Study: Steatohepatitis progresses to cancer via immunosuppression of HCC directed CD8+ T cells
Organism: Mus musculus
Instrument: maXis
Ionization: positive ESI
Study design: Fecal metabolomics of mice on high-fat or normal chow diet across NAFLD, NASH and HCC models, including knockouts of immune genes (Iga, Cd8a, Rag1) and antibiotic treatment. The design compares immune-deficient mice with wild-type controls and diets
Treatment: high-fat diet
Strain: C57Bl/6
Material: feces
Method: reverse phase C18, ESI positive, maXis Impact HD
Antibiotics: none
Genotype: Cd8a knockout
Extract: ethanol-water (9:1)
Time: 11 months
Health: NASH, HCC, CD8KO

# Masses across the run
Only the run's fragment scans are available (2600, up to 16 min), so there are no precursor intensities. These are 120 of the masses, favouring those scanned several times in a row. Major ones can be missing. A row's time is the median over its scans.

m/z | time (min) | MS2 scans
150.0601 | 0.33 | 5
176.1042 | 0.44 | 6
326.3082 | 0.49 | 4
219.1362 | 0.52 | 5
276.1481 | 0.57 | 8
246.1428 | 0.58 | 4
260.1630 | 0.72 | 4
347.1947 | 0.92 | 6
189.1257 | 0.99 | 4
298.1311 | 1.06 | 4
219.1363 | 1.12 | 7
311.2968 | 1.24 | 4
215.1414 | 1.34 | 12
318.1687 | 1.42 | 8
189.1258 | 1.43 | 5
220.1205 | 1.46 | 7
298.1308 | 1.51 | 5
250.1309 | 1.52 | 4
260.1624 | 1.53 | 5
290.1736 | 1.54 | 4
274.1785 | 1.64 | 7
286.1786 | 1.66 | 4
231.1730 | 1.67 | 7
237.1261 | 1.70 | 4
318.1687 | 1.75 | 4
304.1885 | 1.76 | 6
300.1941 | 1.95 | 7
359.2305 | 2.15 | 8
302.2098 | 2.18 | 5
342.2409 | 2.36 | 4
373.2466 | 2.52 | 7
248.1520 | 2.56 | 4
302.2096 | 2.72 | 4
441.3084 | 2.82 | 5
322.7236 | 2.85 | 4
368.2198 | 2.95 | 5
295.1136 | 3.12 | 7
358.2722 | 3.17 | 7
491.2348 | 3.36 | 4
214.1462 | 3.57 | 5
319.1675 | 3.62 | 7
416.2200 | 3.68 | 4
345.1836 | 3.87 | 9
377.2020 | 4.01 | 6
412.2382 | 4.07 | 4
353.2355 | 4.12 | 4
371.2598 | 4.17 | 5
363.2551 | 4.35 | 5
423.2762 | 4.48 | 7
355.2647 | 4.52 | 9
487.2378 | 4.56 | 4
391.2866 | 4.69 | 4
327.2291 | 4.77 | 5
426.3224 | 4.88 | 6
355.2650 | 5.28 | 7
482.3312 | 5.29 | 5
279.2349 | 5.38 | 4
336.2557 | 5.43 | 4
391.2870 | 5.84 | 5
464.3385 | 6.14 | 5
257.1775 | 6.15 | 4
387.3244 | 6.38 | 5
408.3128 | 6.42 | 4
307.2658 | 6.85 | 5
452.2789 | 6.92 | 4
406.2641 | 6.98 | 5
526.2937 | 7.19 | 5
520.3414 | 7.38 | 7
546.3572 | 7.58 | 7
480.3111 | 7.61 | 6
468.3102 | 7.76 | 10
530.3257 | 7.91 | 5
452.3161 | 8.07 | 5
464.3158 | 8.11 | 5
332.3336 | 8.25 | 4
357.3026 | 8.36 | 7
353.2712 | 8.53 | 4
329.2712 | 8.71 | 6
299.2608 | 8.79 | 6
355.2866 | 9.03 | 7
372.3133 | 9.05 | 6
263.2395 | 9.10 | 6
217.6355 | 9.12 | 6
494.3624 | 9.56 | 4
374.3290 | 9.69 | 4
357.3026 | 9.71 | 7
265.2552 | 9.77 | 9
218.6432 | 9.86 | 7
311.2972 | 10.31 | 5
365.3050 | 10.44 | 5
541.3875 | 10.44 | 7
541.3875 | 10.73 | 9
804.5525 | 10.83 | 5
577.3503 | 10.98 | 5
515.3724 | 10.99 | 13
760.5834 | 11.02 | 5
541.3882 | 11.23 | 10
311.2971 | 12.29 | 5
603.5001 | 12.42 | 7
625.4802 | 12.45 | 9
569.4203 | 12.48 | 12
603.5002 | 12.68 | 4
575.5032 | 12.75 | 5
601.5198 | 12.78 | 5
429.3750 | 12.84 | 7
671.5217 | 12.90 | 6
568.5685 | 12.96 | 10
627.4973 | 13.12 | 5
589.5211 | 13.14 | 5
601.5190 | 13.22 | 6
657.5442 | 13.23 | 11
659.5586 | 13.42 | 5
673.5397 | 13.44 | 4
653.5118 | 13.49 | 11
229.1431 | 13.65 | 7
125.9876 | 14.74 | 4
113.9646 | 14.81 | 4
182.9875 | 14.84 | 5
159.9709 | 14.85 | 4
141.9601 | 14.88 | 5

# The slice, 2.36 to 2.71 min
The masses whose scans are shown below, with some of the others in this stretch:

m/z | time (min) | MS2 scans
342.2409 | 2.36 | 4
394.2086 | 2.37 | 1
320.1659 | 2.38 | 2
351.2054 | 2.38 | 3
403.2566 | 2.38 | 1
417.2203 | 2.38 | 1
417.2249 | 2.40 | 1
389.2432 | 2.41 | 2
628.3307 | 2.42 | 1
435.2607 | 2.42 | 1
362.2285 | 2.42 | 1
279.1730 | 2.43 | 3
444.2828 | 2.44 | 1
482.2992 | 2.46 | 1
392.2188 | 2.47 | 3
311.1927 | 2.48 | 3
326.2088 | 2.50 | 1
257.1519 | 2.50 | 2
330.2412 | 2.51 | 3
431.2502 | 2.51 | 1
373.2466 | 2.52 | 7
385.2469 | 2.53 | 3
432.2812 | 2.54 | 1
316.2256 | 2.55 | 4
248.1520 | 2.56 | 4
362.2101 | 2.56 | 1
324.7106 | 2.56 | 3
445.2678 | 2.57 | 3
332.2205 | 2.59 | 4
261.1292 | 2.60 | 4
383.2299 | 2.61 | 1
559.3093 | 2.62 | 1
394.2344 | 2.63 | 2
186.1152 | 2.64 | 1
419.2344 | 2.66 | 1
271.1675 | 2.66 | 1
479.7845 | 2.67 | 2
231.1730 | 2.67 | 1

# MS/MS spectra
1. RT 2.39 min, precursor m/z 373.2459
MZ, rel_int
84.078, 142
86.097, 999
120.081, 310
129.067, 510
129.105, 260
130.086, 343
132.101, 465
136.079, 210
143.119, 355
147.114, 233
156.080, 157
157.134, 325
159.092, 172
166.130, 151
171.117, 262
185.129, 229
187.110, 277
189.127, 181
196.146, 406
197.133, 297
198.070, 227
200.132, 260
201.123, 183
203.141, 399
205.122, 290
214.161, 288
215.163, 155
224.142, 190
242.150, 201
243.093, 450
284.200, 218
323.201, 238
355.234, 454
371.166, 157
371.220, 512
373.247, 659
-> Ion formula probably C17H33N4O5+. This scan alone may not settle the call. (p = 0.78).
Assigned peaks:
  m/z 373.247 C17H33N4O5+ (precursor)
  m/z 355.234 C17H31N4O4+
  m/z 284.200 C14H26N3O3+
  m/z 242.150 C11H20N3O3+
  m/z 224.142 C11H18N3O2+
  m/z 214.161 C15H20N+
  m/z 205.122 C13H17O2+
  m/z 203.141 C9H19N2O3+
  m/z 201.123 C9H17N2O3+
  m/z 197.133 C15H17+
  m/z 196.146 C10H18N3O+
  m/z 187.110 C8H15N2O3+
  m/z 185.129 C9H17N2O2+
  m/z 171.117 C13H15+
  m/z 159.092 C10H11N2+
  m/z 157.134 C8H17N2O+
  m/z 156.080 C11H10N+
  m/z 147.114 C6H15N2O2+
  m/z 143.119 C7H15N2O+
  m/z 130.086 C6H12NO2+
  m/z 129.105 C6H13N2O+
  m/z 129.067 C5H9N2O2+
  m/z 120.081 C8H10N+
  m/z 86.097 C5H12N+
Candidates for C17H32N4O5 [M+H]+, with the chance of each:
  0.04 Leu-Gln-Leu, CC(C)CC(N)C(=O)NC(CCC(N)=O)C(=O)NC(CC(C)C)C(=O)O
  0.03 Gln-Ile-Ile, CCC(C)C(NC(=O)C(NC(=O)C(N)CCC(N)=O)C(C)CC)C(=O)O
  0.03 Gln-Ile-Leu, CCC(C)C(NC(=O)C(N)CCC(N)=O)C(=O)NC(CC(C)C)C(=O)O
  0.90 none of these

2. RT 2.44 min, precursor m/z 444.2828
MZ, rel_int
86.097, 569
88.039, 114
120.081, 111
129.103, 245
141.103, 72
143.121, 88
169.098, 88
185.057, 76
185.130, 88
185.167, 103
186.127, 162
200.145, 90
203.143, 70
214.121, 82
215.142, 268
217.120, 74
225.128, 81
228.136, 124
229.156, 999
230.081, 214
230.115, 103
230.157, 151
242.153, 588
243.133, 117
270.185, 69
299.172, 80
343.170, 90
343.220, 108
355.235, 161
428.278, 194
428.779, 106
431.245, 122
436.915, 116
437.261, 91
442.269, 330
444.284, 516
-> Ion formula probably C20H38N5O6+. (p = 0.53).
Assigned peaks:
  m/z 444.284 C20H38N5O6+ (precursor)
  m/z 355.235 C17H31N4O4+
  m/z 299.172 C13H23N4O4+
  m/z 230.115 C9H16N3O4+
  m/z 229.156 C11H21N2O3+
  m/z 228.136 C10H18N3O3+
  m/z 225.128 C16H17O+
  m/z 217.120 C9H17N2O4+
  m/z 215.142 C10H19N2O3+
  m/z 203.143 C14H19O+
  m/z 200.145 C14H18N+
  m/z 185.167 C10H21N2O+
  m/z 185.130 C9H17N2O2+
  m/z 185.057 C7H9N2O4+
  m/z 169.098 C8H13N2O2+
  m/z 141.103 C7H13N2O+
  m/z 129.103 C6H13N2O+
  m/z 120.081 C8H10N+
  m/z 88.039 C3H6NO2+
  m/z 86.097 C5H12N+

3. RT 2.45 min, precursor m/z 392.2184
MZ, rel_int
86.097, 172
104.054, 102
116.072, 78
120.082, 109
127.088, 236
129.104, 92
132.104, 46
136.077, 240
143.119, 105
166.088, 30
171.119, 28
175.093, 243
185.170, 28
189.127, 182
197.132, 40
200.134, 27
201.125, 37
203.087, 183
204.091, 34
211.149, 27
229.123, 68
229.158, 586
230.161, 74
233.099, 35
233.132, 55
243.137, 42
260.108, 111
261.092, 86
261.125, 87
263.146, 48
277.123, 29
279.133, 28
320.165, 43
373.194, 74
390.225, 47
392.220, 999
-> Likely formula C20H29N3O5 ([M+H]+, ion C20H30N3O5+). This scan alone may not settle the call. (p = 0.75).
Assigned peaks:
  m/z 392.220 C20H30N3O5+ (precursor)
  m/z 320.165 C16H22N3O4+
  m/z 279.133 C14H19N2O4+
  m/z 277.123 C19H17O2+
  m/z 263.146 C19H19O+
  m/z 261.125 C14H17N2O3+
  m/z 260.108 C18H14NO+
  m/z 233.099 C17H13O+
  m/z 229.123 C15H17O2+
  m/z 211.149 C16H19+
  m/z 203.087 C16H11+
  m/z 201.125 C9H17N2O3+
  m/z 189.127 C13H17O+
  m/z 171.119 C13H15+
  m/z 166.088 C9H12NO2+
  m/z 143.119 C7H15N2O+
  m/z 136.077 C8H10NO+
  m/z 132.104 C6H14NO2+
  m/z 129.104 C6H13N2O+
  m/z 127.088 C6H11N2O+
  m/z 120.082 C8H10N+
  m/z 116.072 C5H10NO2+
  m/z 86.097 C5H12N+
Candidates for C20H29N3O5 [M+H]+, with the chance of each:
  0.17 Tyr-Pro-Ile, CCC(C)C(NC(=O)C1CCCN1C(=O)C(N)Cc1ccc(O)cc1)C(=O)O
  0.05 Tyr-Pro-Leu, CC(C)CC(NC(=O)C1CCCN1C(=O)C(N)Cc1ccc(O)cc1)C(=O)O
  0.04 Leu-Tyr-Pro, CC(C)CC(N)C(=O)NC(Cc1ccc(O)cc1)C(=O)N1CCCC1C(=O)O
  0.03 Tyr-Leu-Pro, CC(C)CC(NC(=O)C(N)Cc1ccc(O)cc1)C(=O)N1CCCC1C(=O)O
  0.03 Ile-Tyr-Pro, CCC(C)C(N)C(=O)NC(Cc1ccc(O)cc1)C(=O)N1CCCC1C(=O)O
  0.68 none of these

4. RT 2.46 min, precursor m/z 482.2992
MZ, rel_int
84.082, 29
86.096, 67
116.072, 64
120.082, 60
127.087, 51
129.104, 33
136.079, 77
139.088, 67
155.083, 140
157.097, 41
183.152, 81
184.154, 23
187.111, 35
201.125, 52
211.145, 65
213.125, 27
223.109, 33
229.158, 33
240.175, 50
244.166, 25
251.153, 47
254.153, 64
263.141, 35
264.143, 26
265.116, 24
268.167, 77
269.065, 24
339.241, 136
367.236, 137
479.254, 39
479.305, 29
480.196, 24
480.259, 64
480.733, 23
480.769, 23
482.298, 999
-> Likely formula C23H39N5O6 ([M+H]+, ion C23H40N5O6+). (p = 0.93). Class: Polypeptides.
Assigned peaks:
  m/z 482.298 C23H40N5O6+ (precursor)
  m/z 367.236 C18H31N4O4+
  m/z 268.167 C13H22N3O3+
  m/z 265.116 C8H17N4O6+
  m/z 264.143 C11H22NO6+
  m/z 244.166 C11H22N3O3+
  m/z 240.175 C17H22N+
  m/z 223.109 C11H15N2O3+
  m/z 213.125 C10H17N2O3+
  m/z 211.145 C11H19N2O2+
  m/z 201.125 C9H17N2O3+
  m/z 187.111 C8H15N2O3+
  m/z 183.152 C10H19N2O+
  m/z 157.097 C7H13N2O2+
  m/z 155.083 C7H11N2O2+
  m/z 139.088 C7H11N2O+
  m/z 129.104 C6H13N2O+
  m/z 127.087 C6H11N2O+
  m/z 120.082 C8H10N+
  m/z 116.072 C5H10NO2+
  m/z 86.096 C5H12N+
  m/z 84.082 C5H10N+

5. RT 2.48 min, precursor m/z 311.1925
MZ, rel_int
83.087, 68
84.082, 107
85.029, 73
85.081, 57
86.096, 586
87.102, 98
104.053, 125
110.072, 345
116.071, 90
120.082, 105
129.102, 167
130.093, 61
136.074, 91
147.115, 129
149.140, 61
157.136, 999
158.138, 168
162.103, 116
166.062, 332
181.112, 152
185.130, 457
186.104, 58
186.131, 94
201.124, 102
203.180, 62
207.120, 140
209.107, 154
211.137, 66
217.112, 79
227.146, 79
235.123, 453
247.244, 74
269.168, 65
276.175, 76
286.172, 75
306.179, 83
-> By mass alone: 157.136 C8H17N2O+, 149.140 C5H17N4O+, 116.071 C5H10NO2+, 86.096 C5H12N+, 84.082 C5H10N+, 83.087 C6H11+. Commonly read as 86.096 (leucine or isoleucine immonium), though other structures fit.

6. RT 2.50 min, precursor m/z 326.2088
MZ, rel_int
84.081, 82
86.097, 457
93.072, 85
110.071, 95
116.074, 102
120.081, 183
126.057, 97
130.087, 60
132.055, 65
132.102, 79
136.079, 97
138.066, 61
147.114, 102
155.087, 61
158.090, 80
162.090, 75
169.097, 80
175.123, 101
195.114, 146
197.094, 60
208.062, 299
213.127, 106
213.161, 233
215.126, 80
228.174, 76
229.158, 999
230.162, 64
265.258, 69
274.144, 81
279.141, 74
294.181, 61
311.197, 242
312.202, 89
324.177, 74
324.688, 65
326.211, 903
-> Likely formula C16H27N3O4 ([M+H]+, ion C16H28N3O4+). (p = 0.76).
Assigned peaks:
  m/z 326.211 C16H28N3O4+ (precursor)
  m/z 294.181 C15H24N3O3+
  m/z 229.158 C11H21N2O3+
  m/z 228.174 C11H22N3O2+
  m/z 213.161 C11H21N2O2+
  m/z 213.127 C15H17O+
  m/z 197.094 C9H13N2O3+
  m/z 195.114 C10H15N2O2+
  m/z 175.123 C11H15N2+
  m/z 169.097 C8H13N2O2+
  m/z 155.087 C12H11+
  m/z 147.114 C6H15N2O2+
  m/z 138.066 C6H8N3O+
  m/z 132.102 C6H14NO2+
  m/z 132.055 C7H6N3+
  m/z 130.087 C6H12NO2+
  m/z 126.057 C6H8NO2+
  m/z 120.081 C8H10N+
  m/z 110.071 C5H8N3+
  m/z 93.072 C7H9+
  m/z 86.097 C5H12N+
  m/z 84.081 C5H10N+
Candidates for C16H27N3O4 [M+H]+, with the chance of each:
  0.09 Pro-Pro-Ile, CCC(C)C(NC(=O)C1CCCN1C(=O)C1CCCN1)C(=O)O
  0.04 Ile-Pro-Pro, CCC(C)C(N)C(=O)N1CCCC1C(=O)N1CCCC1C(=O)O
  0.87 none of these

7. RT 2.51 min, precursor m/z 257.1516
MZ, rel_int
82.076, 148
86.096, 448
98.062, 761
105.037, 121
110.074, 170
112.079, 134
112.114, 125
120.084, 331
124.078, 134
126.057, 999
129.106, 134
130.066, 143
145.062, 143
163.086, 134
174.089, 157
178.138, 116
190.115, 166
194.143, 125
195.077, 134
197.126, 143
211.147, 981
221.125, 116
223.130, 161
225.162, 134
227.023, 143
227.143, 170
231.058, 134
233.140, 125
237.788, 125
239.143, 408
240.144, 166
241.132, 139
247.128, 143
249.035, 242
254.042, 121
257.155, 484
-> Ion formula probably C12H21N2O4+. (p = 0.55). Class: Carboxylic acids and derivatives.
Assigned peaks:
  m/z 239.143 C12H19N2O3+
  m/z 227.143 C11H19N2O3+
  m/z 211.147 C11H19N2O2+
  m/z 195.077 C9H11N2O3+
  m/z 163.086 C9H11N2O+
  m/z 145.062 C5H9N2O3+
  m/z 130.066 C9H8N+
  m/z 126.057 C6H8NO2+
  m/z 112.114 C7H14N+
  m/z 98.062 C5H8NO+
  m/z 86.096 C5H12N+

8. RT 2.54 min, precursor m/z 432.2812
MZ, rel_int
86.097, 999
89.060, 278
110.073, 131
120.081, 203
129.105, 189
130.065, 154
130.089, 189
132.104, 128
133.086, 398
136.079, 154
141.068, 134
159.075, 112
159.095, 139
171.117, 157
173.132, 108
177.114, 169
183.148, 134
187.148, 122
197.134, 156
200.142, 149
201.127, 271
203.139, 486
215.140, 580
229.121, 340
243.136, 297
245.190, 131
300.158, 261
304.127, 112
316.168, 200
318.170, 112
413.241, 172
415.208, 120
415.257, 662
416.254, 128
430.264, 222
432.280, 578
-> Composition C18H42NO10+; not identified further. (p = 0.96). Class: Organooxygen compounds. This scan alone may not settle the call.
Assigned peaks:
  m/z 432.280 C18H42NO10+ (precursor)
  m/z 416.254 C17H38NO10+
  m/z 415.257 C18H39O10+
  m/z 304.127 C9H22NO10+
  m/z 201.127 C14H17O+
  m/z 197.134 C15H17+
  m/z 187.148 C14H19+
  m/z 177.114 C8H17O4+
  m/z 173.132 C13H17+
  m/z 171.117 C13H15+
  m/z 133.086 C6H13O3+
  m/z 89.060 C4H9O2+

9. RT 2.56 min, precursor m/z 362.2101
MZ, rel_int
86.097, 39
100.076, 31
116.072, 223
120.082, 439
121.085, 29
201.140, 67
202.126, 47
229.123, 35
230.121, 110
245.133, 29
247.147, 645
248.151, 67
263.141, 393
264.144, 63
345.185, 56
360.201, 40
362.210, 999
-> [M+H]+ of C19H27N3O4; a weak lead is Val-Phe-Pro, CC(C)C(N)C(=O)NC(Cc1ccccc1)C(=O)N1CCCC1C(=O)O or something close to it. (p = 0.52). Class: Carboxylic acids and derivatives.
Assigned peaks:
  m/z 362.210 C19H28N3O4+ (precursor)
  m/z 345.185 C19H25N2O4+
  m/z 263.141 C14H19N2O3+
  m/z 247.147 C14H19N2O2+
  m/z 230.121 C14H16NO2+
  m/z 229.123 C15H17O2+
  m/z 202.126 C13H16NO+
  m/z 201.140 C13H17N2+
  m/z 120.082 C8H10N+
  m/z 116.072 C5H10NO2+
  m/z 100.076 C5H10NO+
  m/z 86.097 C5H12N+

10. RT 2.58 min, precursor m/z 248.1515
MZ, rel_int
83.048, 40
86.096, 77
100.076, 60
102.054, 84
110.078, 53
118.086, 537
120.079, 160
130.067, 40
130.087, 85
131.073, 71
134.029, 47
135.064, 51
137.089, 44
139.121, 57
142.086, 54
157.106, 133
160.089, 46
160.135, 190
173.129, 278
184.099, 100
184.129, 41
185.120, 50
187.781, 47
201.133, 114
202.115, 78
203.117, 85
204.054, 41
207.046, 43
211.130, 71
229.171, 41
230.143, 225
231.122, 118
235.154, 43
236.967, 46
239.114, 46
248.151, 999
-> Ion formula probably C11H22NO5+. This scan alone may not settle the call. (p = 0.73).
Assigned peaks:
  m/z 248.151 C11H22NO5+ (precursor)
  m/z 231.122 C11H19O5+
  m/z 185.120 C10H17O3+
  m/z 184.099 C9H14NO3+
  m/z 160.135 C8H18NO2+
  m/z 142.086 C7H12NO2+
  m/z 131.073 C6H11O3+
  m/z 130.087 C6H12NO2+
  m/z 130.067 C9H8N+
  m/z 118.086 C5H12NO2+
  m/z 102.054 C4H8NO2+
  m/z 100.076 C5H10NO+
  m/z 86.096 C5H12N+

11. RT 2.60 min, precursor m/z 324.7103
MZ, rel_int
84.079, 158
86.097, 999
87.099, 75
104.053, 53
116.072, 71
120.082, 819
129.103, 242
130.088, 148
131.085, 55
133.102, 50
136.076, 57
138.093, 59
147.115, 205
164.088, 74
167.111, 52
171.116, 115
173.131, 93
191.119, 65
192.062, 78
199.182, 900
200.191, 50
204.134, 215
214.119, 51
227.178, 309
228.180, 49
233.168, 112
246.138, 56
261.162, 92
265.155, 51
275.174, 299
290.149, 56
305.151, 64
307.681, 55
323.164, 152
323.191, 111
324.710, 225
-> By mass alone: 116.072 C5H10NO2+, 86.097 C5H12N+, 84.079 C5H10N+. Commonly read as 86.097 (leucine or isoleucine immonium), 84.079 (lysine or pipecolate immonium), though other structures fit.

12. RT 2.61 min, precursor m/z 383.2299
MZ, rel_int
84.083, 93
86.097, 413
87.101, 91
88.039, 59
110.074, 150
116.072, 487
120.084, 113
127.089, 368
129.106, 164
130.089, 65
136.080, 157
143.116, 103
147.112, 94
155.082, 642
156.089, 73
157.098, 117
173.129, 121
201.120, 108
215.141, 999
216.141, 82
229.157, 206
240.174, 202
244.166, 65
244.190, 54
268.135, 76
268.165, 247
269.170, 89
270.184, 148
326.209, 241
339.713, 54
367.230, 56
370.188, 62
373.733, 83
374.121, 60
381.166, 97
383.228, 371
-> Likely formula C18H30N4O5 ([M+H]+, ion C18H31N4O5+). (p = 0.81).
Assigned peaks:
  m/z 383.228 C18H31N4O5+ (precursor)
  m/z 326.209 C16H28N3O4+
  m/z 270.184 C13H24N3O3+
  m/z 268.165 C13H22N3O3+
  m/z 268.135 C17H18NO2+
  m/z 244.190 C13H26NO3+
  m/z 244.166 C11H22N3O3+
  m/z 216.141 C14H18NO+
  m/z 215.141 C10H19N2O3+
  m/z 173.129 C8H17N2O2+
  m/z 157.098 C7H13N2O2+
  m/z 155.082 C7H11N2O2+
  m/z 147.112 C6H15N2O2+
  m/z 127.089 C6H11N2O+
  m/z 116.072 C5H10NO2+
  m/z 88.039 C3H6NO2+
  m/z 86.097 C5H12N+
  m/z 84.083 C5H10N+

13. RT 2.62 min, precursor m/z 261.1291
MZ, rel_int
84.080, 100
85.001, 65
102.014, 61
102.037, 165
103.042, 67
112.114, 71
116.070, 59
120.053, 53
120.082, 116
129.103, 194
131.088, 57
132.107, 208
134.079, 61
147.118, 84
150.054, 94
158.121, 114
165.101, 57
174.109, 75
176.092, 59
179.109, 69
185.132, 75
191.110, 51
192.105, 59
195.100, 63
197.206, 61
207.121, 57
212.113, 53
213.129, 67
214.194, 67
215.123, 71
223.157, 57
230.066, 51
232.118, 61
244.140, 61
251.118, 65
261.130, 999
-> Ion formula probably C11H21N2O3S+. This scan alone may not settle the call.

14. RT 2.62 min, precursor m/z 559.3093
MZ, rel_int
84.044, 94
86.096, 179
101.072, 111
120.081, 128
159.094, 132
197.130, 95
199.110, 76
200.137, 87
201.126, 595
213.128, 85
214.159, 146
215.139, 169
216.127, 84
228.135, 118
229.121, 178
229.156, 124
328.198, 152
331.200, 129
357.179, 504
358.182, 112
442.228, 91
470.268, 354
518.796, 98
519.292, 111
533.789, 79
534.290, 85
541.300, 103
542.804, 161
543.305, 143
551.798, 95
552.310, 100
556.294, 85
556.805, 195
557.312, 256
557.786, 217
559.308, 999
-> Likely formula C24H42N6O9 ([M+H]+, ion C24H43N6O9+). This scan alone may not settle the call. (p = 0.74).
Assigned peaks:
  m/z 559.308 C24H43N6O9+ (precursor)
  m/z 541.300 C24H41N6O8+
  m/z 470.268 C21H36N5O7+
  m/z 442.228 C19H32N5O7+
  m/z 229.156 C11H21N2O3+
  m/z 228.135 C10H18N3O3+
  m/z 215.139 C10H19N2O3+
  m/z 214.159 C15H20N+
  m/z 213.128 C15H17O+
  m/z 201.126 C9H17N2O3+
  m/z 199.110 C9H15N2O3+
  m/z 197.130 C10H17N2O2+
  m/z 159.094 C10H11N2+
  m/z 120.081 C8H10N+
  m/z 101.072 C4H9N2O+
  m/z 86.096 C5H12N+
  m/z 84.044 C4H6NO+

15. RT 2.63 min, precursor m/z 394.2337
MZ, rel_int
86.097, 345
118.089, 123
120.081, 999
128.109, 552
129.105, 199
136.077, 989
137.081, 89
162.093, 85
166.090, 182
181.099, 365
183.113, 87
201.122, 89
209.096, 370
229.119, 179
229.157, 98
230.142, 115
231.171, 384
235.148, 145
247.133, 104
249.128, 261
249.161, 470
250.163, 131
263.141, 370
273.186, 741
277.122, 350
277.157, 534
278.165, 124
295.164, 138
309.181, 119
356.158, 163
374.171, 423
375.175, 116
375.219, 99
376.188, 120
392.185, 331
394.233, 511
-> Likely formula C20H31N3O5 ([M+H]+, ion C20H32N3O5+). This scan alone may not settle the call. (p = 0.86).
Assigned peaks:
  m/z 394.233 C20H32N3O5+ (precursor)
  m/z 309.181 C16H25N2O4+
  m/z 295.164 C15H23N2O4+
  m/z 278.165 C18H20N3+
  m/z 277.157 C15H21N2O3+
  m/z 277.122 C14H17N2O4+
  m/z 273.186 C18H25O2+
  m/z 263.141 C14H19N2O3+
  m/z 249.161 C14H21N2O2+
  m/z 231.171 C11H23N2O3+
  m/z 230.142 C11H20NO4+
  m/z 229.157 C11H21N2O3+
  m/z 229.119 C10H17N2O4+
  m/z 183.113 C9H15N2O2+
  m/z 181.099 C9H13N2O2+
  m/z 162.093 C10H12NO+
  m/z 136.077 C8H10NO+
  m/z 129.105 C6H13N2O+
  m/z 128.109 C7H14NO+
  m/z 120.081 C8H10N+
  m/z 118.089 C5H12NO2+
  m/z 86.097 C5H12N+

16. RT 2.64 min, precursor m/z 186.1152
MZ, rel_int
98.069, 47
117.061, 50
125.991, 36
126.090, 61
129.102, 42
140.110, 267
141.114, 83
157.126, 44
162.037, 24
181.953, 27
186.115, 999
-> Ion formula probably C9H16NO3+. This scan alone may not settle the call.

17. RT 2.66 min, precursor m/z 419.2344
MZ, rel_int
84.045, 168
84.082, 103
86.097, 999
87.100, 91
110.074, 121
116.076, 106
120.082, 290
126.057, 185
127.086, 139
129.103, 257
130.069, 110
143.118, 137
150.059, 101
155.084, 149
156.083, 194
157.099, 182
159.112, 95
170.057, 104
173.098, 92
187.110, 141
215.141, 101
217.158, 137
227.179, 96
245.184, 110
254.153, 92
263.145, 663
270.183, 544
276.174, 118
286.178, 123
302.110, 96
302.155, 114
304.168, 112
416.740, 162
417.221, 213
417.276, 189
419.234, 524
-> Ion formula probably C21H31N4O5+. This scan alone may not settle the call. (p = 0.72).
Assigned peaks:
  m/z 419.234 C21H31N4O5+ (precursor)
  m/z 304.168 C16H22N3O3+
  m/z 286.178 C13H24N3O4+
  m/z 270.183 C13H24N3O3+
  m/z 263.145 C19H19O+
  m/z 215.141 C10H19N2O3+
  m/z 187.110 C8H15N2O3+
  m/z 173.098 C12H13O+
  m/z 170.057 C6H8N3O3+
  m/z 157.099 C7H13N2O2+
  m/z 156.083 C11H10N+
  m/z 155.084 C7H11N2O2+
  m/z 143.118 C7H15N2O+
  m/z 129.103 C6H13N2O+
  m/z 127.086 C6H11N2O+
  m/z 126.057 C6H8NO2+
  m/z 120.082 C8H10N+
  m/z 86.097 C5H12N+
  m/z 84.082 C5H10N+
  m/z 84.045 C4H6NO+

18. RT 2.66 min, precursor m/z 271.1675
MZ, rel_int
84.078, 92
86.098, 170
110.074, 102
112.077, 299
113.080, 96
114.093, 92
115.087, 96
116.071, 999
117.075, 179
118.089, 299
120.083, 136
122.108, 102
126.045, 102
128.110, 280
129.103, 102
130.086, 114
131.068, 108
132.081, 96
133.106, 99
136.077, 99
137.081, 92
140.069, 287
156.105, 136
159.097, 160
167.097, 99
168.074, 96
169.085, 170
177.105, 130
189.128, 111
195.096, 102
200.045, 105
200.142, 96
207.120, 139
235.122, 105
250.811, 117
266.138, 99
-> By mass alone: 116.071 C5H10NO2+, 115.087 C5H11N2O+, 86.098 C5H12N+. Commonly read as 86.098 (leucine or isoleucine immonium), though other structures fit.

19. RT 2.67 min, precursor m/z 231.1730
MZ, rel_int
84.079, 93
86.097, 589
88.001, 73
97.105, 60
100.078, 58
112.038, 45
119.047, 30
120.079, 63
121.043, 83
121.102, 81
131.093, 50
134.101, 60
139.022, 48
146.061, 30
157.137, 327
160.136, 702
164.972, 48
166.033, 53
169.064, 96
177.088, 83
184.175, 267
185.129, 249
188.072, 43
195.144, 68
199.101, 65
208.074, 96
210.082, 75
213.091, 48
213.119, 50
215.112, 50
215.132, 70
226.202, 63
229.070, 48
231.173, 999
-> Likely formula C11H22N2O3 ([M+H]+, ion C11H23N2O3+). (p = 0.91). Class: Carboxylic acids and derivatives. This scan alone may not settle the call.
Assigned peaks:
  m/z 231.173 C11H23N2O3+ (precursor)
  m/z 185.129 C9H17N2O2+
  m/z 160.136 C8H18NO2+
  m/z 121.102 C9H13+
  m/z 119.047 C3H7N2O3+
  m/z 112.038 C5H6NO2+
  m/z 100.078 C5H10NO+
  m/z 86.097 C5H12N+

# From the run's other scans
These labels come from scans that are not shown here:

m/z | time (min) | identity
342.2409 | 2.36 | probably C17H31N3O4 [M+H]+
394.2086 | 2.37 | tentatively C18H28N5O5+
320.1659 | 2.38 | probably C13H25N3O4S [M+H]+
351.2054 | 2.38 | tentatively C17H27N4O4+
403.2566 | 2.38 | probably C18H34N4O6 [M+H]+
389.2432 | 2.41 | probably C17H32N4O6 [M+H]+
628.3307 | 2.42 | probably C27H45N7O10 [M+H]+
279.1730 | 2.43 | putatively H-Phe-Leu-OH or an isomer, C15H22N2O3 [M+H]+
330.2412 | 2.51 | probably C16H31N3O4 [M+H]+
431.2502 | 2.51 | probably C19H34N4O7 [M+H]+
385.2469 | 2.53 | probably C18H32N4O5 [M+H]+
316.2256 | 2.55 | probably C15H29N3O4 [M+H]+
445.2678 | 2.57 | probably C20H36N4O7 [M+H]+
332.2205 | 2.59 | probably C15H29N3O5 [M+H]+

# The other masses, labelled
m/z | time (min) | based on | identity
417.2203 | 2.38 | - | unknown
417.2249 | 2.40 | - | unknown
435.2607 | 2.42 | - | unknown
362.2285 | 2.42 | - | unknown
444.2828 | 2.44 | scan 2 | tentatively C20H38N5O6+
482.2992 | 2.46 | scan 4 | probably C23H39N5O6 [M+H]+
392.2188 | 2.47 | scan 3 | probably C20H29N3O5 [M+H]+
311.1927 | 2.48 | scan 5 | unknown
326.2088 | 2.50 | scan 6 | probably C16H27N3O4 [M+H]+
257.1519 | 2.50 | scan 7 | tentatively C12H21N2O4+
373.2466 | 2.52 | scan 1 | tentatively C17H33N4O5+
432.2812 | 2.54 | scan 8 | probably C18H42NO10+
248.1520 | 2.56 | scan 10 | tentatively C11H22NO5+
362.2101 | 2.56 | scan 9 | tentatively Val-Phe-Pro or an isomer, C19H27N3O4 [M+H]+
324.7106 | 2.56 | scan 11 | unknown
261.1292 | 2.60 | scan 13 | tentatively C11H21N2O3S+
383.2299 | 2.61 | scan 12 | probably C18H30N4O5 [M+H]+
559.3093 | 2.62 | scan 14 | probably C24H42N6O9 [M+H]+
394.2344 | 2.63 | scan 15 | probably C20H31N3O5 [M+H]+
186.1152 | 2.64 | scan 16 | tentatively C9H16NO3+
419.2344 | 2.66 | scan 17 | tentatively C21H31N4O5+
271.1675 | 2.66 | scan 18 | unknown
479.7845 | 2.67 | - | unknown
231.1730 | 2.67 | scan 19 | probably C11H22N2O3 [M+H]+